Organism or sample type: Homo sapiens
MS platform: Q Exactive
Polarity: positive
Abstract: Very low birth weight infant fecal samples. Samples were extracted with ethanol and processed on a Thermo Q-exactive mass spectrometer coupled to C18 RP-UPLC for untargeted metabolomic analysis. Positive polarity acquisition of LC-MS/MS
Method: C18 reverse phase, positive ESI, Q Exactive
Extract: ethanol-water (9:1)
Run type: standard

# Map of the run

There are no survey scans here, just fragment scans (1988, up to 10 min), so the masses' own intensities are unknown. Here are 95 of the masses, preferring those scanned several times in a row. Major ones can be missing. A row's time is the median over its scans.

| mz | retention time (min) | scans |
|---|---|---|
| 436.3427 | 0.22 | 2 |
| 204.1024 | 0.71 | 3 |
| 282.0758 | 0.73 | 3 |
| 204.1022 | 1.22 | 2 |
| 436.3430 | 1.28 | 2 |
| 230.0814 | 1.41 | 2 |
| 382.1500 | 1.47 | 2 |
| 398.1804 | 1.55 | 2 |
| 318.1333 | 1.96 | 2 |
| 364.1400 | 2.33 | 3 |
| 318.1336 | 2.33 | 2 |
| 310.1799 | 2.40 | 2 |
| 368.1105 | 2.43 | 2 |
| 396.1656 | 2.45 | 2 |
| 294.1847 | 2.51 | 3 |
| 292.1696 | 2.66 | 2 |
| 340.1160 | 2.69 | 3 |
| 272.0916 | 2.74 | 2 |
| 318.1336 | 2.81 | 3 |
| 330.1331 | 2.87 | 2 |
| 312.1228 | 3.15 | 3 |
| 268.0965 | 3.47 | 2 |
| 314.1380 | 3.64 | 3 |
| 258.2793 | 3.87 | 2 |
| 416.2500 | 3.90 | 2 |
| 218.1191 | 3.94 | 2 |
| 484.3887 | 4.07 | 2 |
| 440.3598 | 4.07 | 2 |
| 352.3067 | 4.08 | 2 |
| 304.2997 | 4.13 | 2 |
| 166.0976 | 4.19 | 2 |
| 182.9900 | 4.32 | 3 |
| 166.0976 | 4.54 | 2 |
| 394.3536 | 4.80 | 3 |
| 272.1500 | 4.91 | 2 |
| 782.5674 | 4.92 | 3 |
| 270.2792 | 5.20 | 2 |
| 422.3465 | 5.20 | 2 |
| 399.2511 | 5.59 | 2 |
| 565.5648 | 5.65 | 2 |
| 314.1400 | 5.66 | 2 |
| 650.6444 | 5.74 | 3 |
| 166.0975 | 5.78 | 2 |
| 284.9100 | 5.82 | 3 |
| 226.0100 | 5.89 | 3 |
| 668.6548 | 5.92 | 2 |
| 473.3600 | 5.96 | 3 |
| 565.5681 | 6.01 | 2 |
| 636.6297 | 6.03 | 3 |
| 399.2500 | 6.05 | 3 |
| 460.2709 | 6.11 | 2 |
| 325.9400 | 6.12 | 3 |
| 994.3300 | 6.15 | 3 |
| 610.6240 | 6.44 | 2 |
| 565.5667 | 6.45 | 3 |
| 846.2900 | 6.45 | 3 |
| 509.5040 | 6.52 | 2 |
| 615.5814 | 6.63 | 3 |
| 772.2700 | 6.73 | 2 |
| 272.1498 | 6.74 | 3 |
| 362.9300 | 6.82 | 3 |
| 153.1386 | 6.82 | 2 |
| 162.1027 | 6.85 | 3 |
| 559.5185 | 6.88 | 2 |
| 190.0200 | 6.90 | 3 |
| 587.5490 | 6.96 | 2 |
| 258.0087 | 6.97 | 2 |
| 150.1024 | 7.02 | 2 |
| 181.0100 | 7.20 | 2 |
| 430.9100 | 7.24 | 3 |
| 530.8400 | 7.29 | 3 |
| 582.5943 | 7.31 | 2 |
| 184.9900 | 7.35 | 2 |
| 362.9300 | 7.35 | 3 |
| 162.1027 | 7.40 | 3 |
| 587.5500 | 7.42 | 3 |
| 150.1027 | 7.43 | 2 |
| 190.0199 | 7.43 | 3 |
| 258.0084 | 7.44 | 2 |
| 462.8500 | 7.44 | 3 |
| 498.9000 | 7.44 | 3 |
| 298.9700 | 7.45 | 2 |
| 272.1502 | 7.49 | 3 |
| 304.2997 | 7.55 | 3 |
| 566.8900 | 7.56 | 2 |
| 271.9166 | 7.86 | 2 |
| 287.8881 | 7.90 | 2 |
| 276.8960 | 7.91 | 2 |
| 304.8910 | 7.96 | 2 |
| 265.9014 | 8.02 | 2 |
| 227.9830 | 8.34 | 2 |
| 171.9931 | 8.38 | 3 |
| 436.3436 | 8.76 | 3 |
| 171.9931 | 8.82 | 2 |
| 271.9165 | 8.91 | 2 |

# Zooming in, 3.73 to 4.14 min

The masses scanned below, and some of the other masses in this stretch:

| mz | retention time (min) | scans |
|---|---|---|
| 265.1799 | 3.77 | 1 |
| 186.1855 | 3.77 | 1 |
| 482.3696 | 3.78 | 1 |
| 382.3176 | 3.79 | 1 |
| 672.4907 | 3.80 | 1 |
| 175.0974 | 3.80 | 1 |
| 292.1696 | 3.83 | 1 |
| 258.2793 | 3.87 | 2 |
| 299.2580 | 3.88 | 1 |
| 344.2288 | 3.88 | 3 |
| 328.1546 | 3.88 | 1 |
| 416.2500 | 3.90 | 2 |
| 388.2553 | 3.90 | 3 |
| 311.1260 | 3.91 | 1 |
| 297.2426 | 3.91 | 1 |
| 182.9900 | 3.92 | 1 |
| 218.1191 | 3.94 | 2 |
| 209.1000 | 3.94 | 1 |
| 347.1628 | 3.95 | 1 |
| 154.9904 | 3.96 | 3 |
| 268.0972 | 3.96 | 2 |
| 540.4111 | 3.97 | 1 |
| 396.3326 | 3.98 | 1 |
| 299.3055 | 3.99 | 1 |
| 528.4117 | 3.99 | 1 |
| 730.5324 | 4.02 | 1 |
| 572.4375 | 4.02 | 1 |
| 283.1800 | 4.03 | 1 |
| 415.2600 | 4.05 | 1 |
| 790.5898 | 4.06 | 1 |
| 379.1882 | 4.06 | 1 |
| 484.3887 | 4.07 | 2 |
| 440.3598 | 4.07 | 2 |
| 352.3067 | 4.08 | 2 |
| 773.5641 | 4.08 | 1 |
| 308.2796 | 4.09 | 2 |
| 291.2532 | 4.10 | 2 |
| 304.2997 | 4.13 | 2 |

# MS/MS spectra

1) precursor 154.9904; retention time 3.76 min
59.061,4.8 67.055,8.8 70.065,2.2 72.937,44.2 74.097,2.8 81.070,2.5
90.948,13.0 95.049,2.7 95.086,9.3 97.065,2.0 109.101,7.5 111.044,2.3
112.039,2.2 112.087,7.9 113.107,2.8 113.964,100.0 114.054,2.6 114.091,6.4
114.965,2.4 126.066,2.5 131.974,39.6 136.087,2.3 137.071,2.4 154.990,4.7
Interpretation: Likely inorganic or metal-containing ion.

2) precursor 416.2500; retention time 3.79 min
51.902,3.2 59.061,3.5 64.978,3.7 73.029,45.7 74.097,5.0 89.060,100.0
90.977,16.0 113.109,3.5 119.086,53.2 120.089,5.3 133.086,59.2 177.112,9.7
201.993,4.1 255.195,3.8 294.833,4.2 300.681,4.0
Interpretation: Ion C17H38NO10+, likely [M+NH4]+ of C17H34O10; structure open.
Fragment ions:
m/z 73.029 C3H5O2+
m/z 89.060 C4H9O2+
m/z 119.086 C9H11+
m/z 133.086 C6H13O3+
m/z 177.112 C8H17O4+
Structure candidates for C17H34O10 [M+NH4]+, most likely first:
O=COCCOCCOCCOCCOCCOCCOCCOCCO (in silico): 0.22
none of these: 0.78

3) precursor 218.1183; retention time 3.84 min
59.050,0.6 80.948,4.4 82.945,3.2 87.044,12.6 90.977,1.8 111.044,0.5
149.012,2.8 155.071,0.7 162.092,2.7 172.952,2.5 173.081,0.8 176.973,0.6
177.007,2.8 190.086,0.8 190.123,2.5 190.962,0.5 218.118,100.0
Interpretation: Neutral losses: CO to 190.123. Fragments with one fitting formula: 87.044 C4H7O2+, 59.050 C3H7O+.

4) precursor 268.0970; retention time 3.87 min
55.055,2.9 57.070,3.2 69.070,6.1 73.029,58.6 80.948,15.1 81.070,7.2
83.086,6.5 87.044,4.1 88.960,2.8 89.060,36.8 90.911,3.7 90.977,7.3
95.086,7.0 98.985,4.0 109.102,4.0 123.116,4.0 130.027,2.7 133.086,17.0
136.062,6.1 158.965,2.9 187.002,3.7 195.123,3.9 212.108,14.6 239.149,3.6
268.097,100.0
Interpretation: Ion formula C16H14NO3+; adduct and structure open.

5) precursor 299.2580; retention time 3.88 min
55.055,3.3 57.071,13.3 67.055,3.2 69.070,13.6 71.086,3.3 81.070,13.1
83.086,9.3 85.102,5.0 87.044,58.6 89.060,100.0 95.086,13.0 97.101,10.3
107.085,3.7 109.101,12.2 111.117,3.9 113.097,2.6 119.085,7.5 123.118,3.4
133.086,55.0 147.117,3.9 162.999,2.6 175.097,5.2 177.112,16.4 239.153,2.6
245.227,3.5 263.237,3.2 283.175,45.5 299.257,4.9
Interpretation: Ion C18H35O3+, likely [M+H]+ of C18H34O3; structure open.
Fragment ions:
m/z 57.071 C4H9+
m/z 69.070 C5H9+
m/z 81.070 C6H9+
m/z 83.086 C6H11+
m/z 85.102 C6H13+
m/z 87.044 C4H7O2+
m/z 95.086 C7H11+
m/z 97.101 C7H13+
m/z 109.101 C8H13+ (C10H22O3 lost)
m/z 119.085 C9H11+
m/z 299.257 precursor

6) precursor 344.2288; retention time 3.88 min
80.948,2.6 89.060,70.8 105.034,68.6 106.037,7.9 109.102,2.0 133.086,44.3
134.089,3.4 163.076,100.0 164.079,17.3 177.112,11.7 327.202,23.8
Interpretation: Likely heptaethylene glycol, OCCOCCOCCOCCOCCOCCOCCO (C14H30O8, [M+NH4]+). Likely class: Organooxygen compounds.
Fragment ions:
m/z 89.060 C4H9O2+ from *CCOCCO
m/z 105.034 C7H5O+
m/z 133.086 C6H13O3+ from *CCOCCOCCO
m/z 163.076 C10H11O2+
m/z 177.112 C8H17O4+ from *CCOCCOCCOCCO
m/z 327.202 C14H31O8+ (NH3 lost)
Structure candidates for C14H30O8 [M+NH4]+, most likely first:
heptaethylene glycol, OCCOCCOCCOCCOCCOCCOCCO: 0.89
none of these: 0.11

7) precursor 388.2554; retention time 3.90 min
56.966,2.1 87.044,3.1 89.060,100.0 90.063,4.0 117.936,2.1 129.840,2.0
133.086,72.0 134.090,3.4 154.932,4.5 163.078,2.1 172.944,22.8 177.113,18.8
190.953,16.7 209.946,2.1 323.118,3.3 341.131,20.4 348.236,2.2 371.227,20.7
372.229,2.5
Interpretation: Likely Octaethylene glycol, OCCOCCOCCOCCOCCOCCOCCOCCO (C16H34O9, [M+NH4]+). Likely class: Organooxygen compounds. A better scan would help confirm this.
Fragment ions:
m/z 89.060 C4H9O2+ from *CCOCCO
m/z 133.086 C6H13O3+ from *CCOCCOCCO
m/z 177.113 C8H17O4+ from *CCOCCOCCOCCO
m/z 371.227 C16H35O9+ (NH3 lost)
Structure candidates for C16H34O9 [M+NH4]+, most likely first:
Octaethylene glycol, OCCOCCOCCOCCOCCOCCOCCOCCO: 0.79
none of these: 0.21

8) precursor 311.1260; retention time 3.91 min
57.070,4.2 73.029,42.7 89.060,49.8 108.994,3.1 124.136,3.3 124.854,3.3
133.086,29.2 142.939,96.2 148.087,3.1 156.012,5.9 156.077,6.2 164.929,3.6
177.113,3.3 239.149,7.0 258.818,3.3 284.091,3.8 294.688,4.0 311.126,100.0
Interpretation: Fragments with one fitting formula: 133.086 C6H13O3+, 89.060 C4H9O2+, 73.029 C3H5O2+.

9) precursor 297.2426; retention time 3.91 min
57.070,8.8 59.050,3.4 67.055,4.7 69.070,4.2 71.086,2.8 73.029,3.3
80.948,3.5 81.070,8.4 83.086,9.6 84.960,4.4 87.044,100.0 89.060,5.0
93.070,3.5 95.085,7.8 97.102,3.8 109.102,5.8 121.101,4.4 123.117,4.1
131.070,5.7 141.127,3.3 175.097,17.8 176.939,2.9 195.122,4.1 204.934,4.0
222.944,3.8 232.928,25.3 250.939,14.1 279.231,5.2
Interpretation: Tentative composition C18H33O3+.
Fragment ions:
m/z 57.070 C4H9+
m/z 67.055 C5H7+
m/z 69.070 C5H9+
m/z 81.070 C6H9+
m/z 83.086 C6H11+
m/z 87.044 C4H7O2+
m/z 95.085 C7H11+
m/z 109.102 C8H13+ (C10H20O3 lost)
m/z 121.101 C9H13+ (C9H20O3 lost)
m/z 123.117 C9H15+ (C9H18O3 lost)
m/z 131.070 C6H11O3+ (C12H22 lost)
m/z 279.231 C18H31O2+ (H2O lost)

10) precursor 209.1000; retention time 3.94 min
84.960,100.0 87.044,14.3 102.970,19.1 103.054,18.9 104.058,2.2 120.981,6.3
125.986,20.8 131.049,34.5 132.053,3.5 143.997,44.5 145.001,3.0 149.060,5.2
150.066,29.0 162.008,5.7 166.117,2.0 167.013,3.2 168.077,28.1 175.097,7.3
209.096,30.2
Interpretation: Fragments with one fitting formula: 103.054 C8H7+.

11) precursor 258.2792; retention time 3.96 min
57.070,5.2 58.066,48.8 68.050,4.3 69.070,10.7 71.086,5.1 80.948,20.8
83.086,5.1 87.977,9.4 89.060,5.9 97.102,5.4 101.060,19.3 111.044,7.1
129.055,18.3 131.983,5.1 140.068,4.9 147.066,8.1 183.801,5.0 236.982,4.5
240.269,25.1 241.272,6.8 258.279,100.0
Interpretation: Ion formula C16H36NO+; adduct and structure open.

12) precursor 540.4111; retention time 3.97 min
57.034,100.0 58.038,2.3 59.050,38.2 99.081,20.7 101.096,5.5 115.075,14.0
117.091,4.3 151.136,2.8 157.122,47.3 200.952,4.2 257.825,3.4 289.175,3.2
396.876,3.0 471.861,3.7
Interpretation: Ion C27H58NO9+, likely [M+NH4]+ of C27H54O9; structure open.
Fragment ions:
m/z 57.034 C3H5O+
m/z 59.050 C3H7O+
m/z 99.081 C6H11O+
m/z 101.096 C6H13O+
m/z 115.075 C6H11O2+
m/z 117.091 C6H13O2+
m/z 157.122 C9H17O2+
Structure candidates for C27H54O9 [M+NH4]+, most likely first:
C=CCOCC(C)OCC(C)OCC(C)OCC(C)OCC(C)OCC(C)OCC(C)OCC(C)O (in silico): 0.19
C=CCOC(C)COC(C)COC(C)COC(C)COC(C)COC(C)COC(C)COC(C)CO (in silico): 0.03
none of these: 0.78

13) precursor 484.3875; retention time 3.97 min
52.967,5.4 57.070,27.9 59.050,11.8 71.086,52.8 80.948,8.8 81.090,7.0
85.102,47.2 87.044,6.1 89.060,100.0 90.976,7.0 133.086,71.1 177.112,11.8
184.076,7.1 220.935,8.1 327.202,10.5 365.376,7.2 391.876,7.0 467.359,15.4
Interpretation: Tentatively CCCCCCCCCCOCCOCCOCCOCCOCCOCCOCCO or a related isomer (C24H50O8, [M+NH4]+).
Fragment ions:
m/z 57.070 C4H9+
m/z 59.050 C3H7O+
m/z 71.086 C5H11+
m/z 85.102 C6H13+
m/z 87.044 C4H7O2+
m/z 89.060 C4H9O2+
m/z 133.086 C6H13O3+
m/z 177.112 C8H17O4+
m/z 327.202 C14H31O8+ (C10H23N lost)
m/z 467.359 C24H51O8+ (NH3 lost)

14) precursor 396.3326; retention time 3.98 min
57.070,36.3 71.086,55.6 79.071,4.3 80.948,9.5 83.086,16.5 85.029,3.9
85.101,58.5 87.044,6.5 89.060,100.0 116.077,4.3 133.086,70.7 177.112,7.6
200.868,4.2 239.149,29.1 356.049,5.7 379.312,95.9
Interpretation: Tentatively 2-[2-[2-[2-(2-decoxyethoxy)ethoxy]ethoxy]ethoxy]ethanol, CCCCCCCCCCOCCOCCOCCOCCOCCO or a related isomer (C20H42O6, [M+NH4]+).
Fragment ions:
m/z 57.070 C4H9+
m/z 71.086 C5H11+
m/z 83.086 C6H11+
m/z 85.101 C6H13+
m/z 87.044 C4H7O2+
m/z 89.060 C4H9O2+
m/z 133.086 C6H13O3+
m/z 177.112 C8H17O4+
m/z 239.149 C10H23O6+ (C10H23N lost)

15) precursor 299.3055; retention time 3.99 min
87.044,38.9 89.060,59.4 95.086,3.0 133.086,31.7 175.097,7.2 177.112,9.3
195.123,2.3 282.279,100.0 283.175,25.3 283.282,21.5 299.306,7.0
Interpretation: Ion C18H39N2O+, likely [M+H]+ of C18H38N2O; structure open. Much of the strong signal is not assigned to this ion.

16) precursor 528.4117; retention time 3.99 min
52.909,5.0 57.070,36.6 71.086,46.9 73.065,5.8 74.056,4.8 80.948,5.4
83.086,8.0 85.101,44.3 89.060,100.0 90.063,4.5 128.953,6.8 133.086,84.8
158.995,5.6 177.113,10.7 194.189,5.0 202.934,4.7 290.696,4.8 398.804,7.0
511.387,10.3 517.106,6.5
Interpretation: Tentatively CCCCCCCCCCOCCOCCOCCOCCOCCOCCOCCOCCO or a related isomer (C26H54O9, [M+NH4]+). Likely class: Organooxygen compounds.
Fragment ions:
m/z 57.070 C4H9+
m/z 71.086 C5H11+
m/z 73.065 C4H9O+
m/z 83.086 C6H11+
m/z 85.101 C6H13+
m/z 89.060 C4H9O2+
m/z 133.086 C6H13O3+
m/z 177.113 C8H17O4+
m/z 511.387 C26H55O9+ (NH3 lost)

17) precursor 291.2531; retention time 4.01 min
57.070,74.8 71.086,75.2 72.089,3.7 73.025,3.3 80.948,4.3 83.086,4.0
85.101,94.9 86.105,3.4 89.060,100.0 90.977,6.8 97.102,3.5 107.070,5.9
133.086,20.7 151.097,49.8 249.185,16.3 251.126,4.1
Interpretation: Tentatively 2-[2-(2-decoxyethoxy)ethoxy]ethanol, CCCCCCCCCCOCCOCCOCCO or a related isomer (C16H34O4, [M+H]+).
Fragment ions:
m/z 57.070 C4H9+
m/z 71.086 C5H11+
m/z 83.086 C6H11+
m/z 85.101 C6H13+
m/z 107.070 C4H11O3+ (C12H24O lost)
m/z 151.097 C6H15O4+ (C10H20 lost)

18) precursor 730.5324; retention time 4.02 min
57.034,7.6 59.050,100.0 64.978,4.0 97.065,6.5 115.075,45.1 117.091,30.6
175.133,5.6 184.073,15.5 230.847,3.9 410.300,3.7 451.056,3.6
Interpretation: Tentative composition C36H76NO13+.
Fragment ions:
m/z 57.034 C3H5O+
m/z 59.050 C3H7O+
m/z 97.065 C6H9O+
m/z 115.075 C6H11O2+
m/z 117.091 C6H13O2+
m/z 175.133 C9H19O3+
Structure candidates for C36H72O13 [M+NH4]+, most likely first:
CC(O)COC(C)COC(C)COC(C)COC(C)COC(C)COC(C)COC(C)COC(C)COC(C)COC(C)COCC1CO1 (in silico): 0.12
none of these: 0.88

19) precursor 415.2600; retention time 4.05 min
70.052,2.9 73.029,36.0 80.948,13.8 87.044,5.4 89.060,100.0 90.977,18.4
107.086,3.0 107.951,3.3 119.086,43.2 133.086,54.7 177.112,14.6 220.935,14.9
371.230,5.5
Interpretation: Formula candidates: C22H40O5P+ 0.54. Top candidate: [M+H]+ of C22H39O5P. If C22H40O5P+: assigned product ions: 119.086 C9H11+, 87.044 C4H7O2+, 73.029 C3H5O2+.

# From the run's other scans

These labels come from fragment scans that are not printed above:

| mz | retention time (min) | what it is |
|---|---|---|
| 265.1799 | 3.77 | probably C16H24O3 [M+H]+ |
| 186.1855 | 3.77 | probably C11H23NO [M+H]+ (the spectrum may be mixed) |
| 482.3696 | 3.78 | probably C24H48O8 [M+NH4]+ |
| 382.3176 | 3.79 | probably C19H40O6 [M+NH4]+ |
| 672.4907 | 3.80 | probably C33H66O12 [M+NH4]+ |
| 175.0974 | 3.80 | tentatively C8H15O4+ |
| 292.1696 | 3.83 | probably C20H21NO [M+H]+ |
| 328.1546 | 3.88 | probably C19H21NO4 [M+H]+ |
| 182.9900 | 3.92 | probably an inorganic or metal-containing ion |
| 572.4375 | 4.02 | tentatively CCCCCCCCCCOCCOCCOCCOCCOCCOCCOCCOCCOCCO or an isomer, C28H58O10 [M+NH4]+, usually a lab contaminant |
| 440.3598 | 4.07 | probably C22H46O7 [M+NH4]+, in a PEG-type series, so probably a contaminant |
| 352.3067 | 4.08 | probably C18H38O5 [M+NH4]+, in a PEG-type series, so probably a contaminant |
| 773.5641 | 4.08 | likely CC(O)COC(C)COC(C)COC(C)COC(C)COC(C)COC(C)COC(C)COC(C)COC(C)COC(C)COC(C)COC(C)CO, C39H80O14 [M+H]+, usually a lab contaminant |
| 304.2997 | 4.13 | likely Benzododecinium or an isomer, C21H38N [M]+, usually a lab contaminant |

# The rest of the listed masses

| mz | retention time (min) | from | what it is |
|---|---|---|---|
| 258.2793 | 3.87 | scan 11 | probably C16H36NO+ |
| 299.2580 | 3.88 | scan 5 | probably C18H34O3 [M+H]+ |
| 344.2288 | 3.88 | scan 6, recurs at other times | likely heptaethylene glycol, C14H30O8 [M+NH4]+, usually a lab contaminant (perhaps background, or a peak's tail) |
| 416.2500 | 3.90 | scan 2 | probably C17H34O10 [M+NH4]+ |
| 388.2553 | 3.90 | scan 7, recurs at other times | likely Octaethylene glycol, C16H34O9 [M+NH4]+, usually a lab contaminant (perhaps background, or a peak's tail) |
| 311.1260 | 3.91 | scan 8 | unassigned |
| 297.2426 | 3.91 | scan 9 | tentatively C18H33O3+ |
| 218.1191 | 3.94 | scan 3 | unassigned |
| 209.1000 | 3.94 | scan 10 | unassigned |
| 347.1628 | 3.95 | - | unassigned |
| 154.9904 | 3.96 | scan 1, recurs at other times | probably an inorganic or metal-containing ion (perhaps background, or a peak's tail) |
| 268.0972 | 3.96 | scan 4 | probably C16H14NO3+ |
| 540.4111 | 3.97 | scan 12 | probably C27H54O9 [M+NH4]+ |
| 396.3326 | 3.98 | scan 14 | tentatively 2-[2-[2-[2-(2-decoxyethoxy)ethoxy]ethoxy]ethoxy]ethanol or an isomer, C20H42O6 [M+NH4]+, usually a lab contaminant |
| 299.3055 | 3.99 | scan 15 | probably C18H38N2O [M+H]+ (the spectrum may be mixed) |
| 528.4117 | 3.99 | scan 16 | tentatively CCCCCCCCCCOCCOCCOCCOCCOCCOCCOCCOCCO or an isomer, C26H54O9 [M+NH4]+, usually a lab contaminant |
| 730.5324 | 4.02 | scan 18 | tentatively C36H76NO13+ |
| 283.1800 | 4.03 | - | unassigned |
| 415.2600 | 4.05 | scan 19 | unassigned |
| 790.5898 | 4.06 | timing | probably [M+NH4]+ of the molecule that gives 773.5641 (C39H80O14), usually a lab contaminant |
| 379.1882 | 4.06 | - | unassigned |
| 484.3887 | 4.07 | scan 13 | tentatively CCCCCCCCCCOCCOCCOCCOCCOCCOCCOCCO or an isomer, C24H50O8 [M+NH4]+, usually a lab contaminant |
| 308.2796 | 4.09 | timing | probably [M+NH4]+ of the molecule that gives 291.2532 (tentatively 2-[2-(2-decoxyethoxy)ethoxy]ethanol or an isomer), usually a lab contaminant |
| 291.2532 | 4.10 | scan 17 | tentatively 2-[2-(2-decoxyethoxy)ethoxy]ethanol or an isomer, C16H34O4 [M+H]+, usually a lab contaminant |

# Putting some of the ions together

- At 4.08 min, 2 masses probably come from one molecule, likely CC(O)COC(C)COC(C)COC(C)COC(C)COC(C)COC(C)COC(C)COC(C)COC(C)COC(C)COC(C)COC(C)CO (C39H80O14), usually a lab contaminant: 773.5641 [M+H]+ and 790.5898 [M+NH4]+.
- At 4.10 min, 2 masses probably come from one molecule, tentatively 2-[2-(2-decoxyethoxy)ethoxy]ethanol or an isomer (C16H34O4), usually a lab contaminant: 291.2532 [M+H]+ and 308.2796 [M+NH4]+.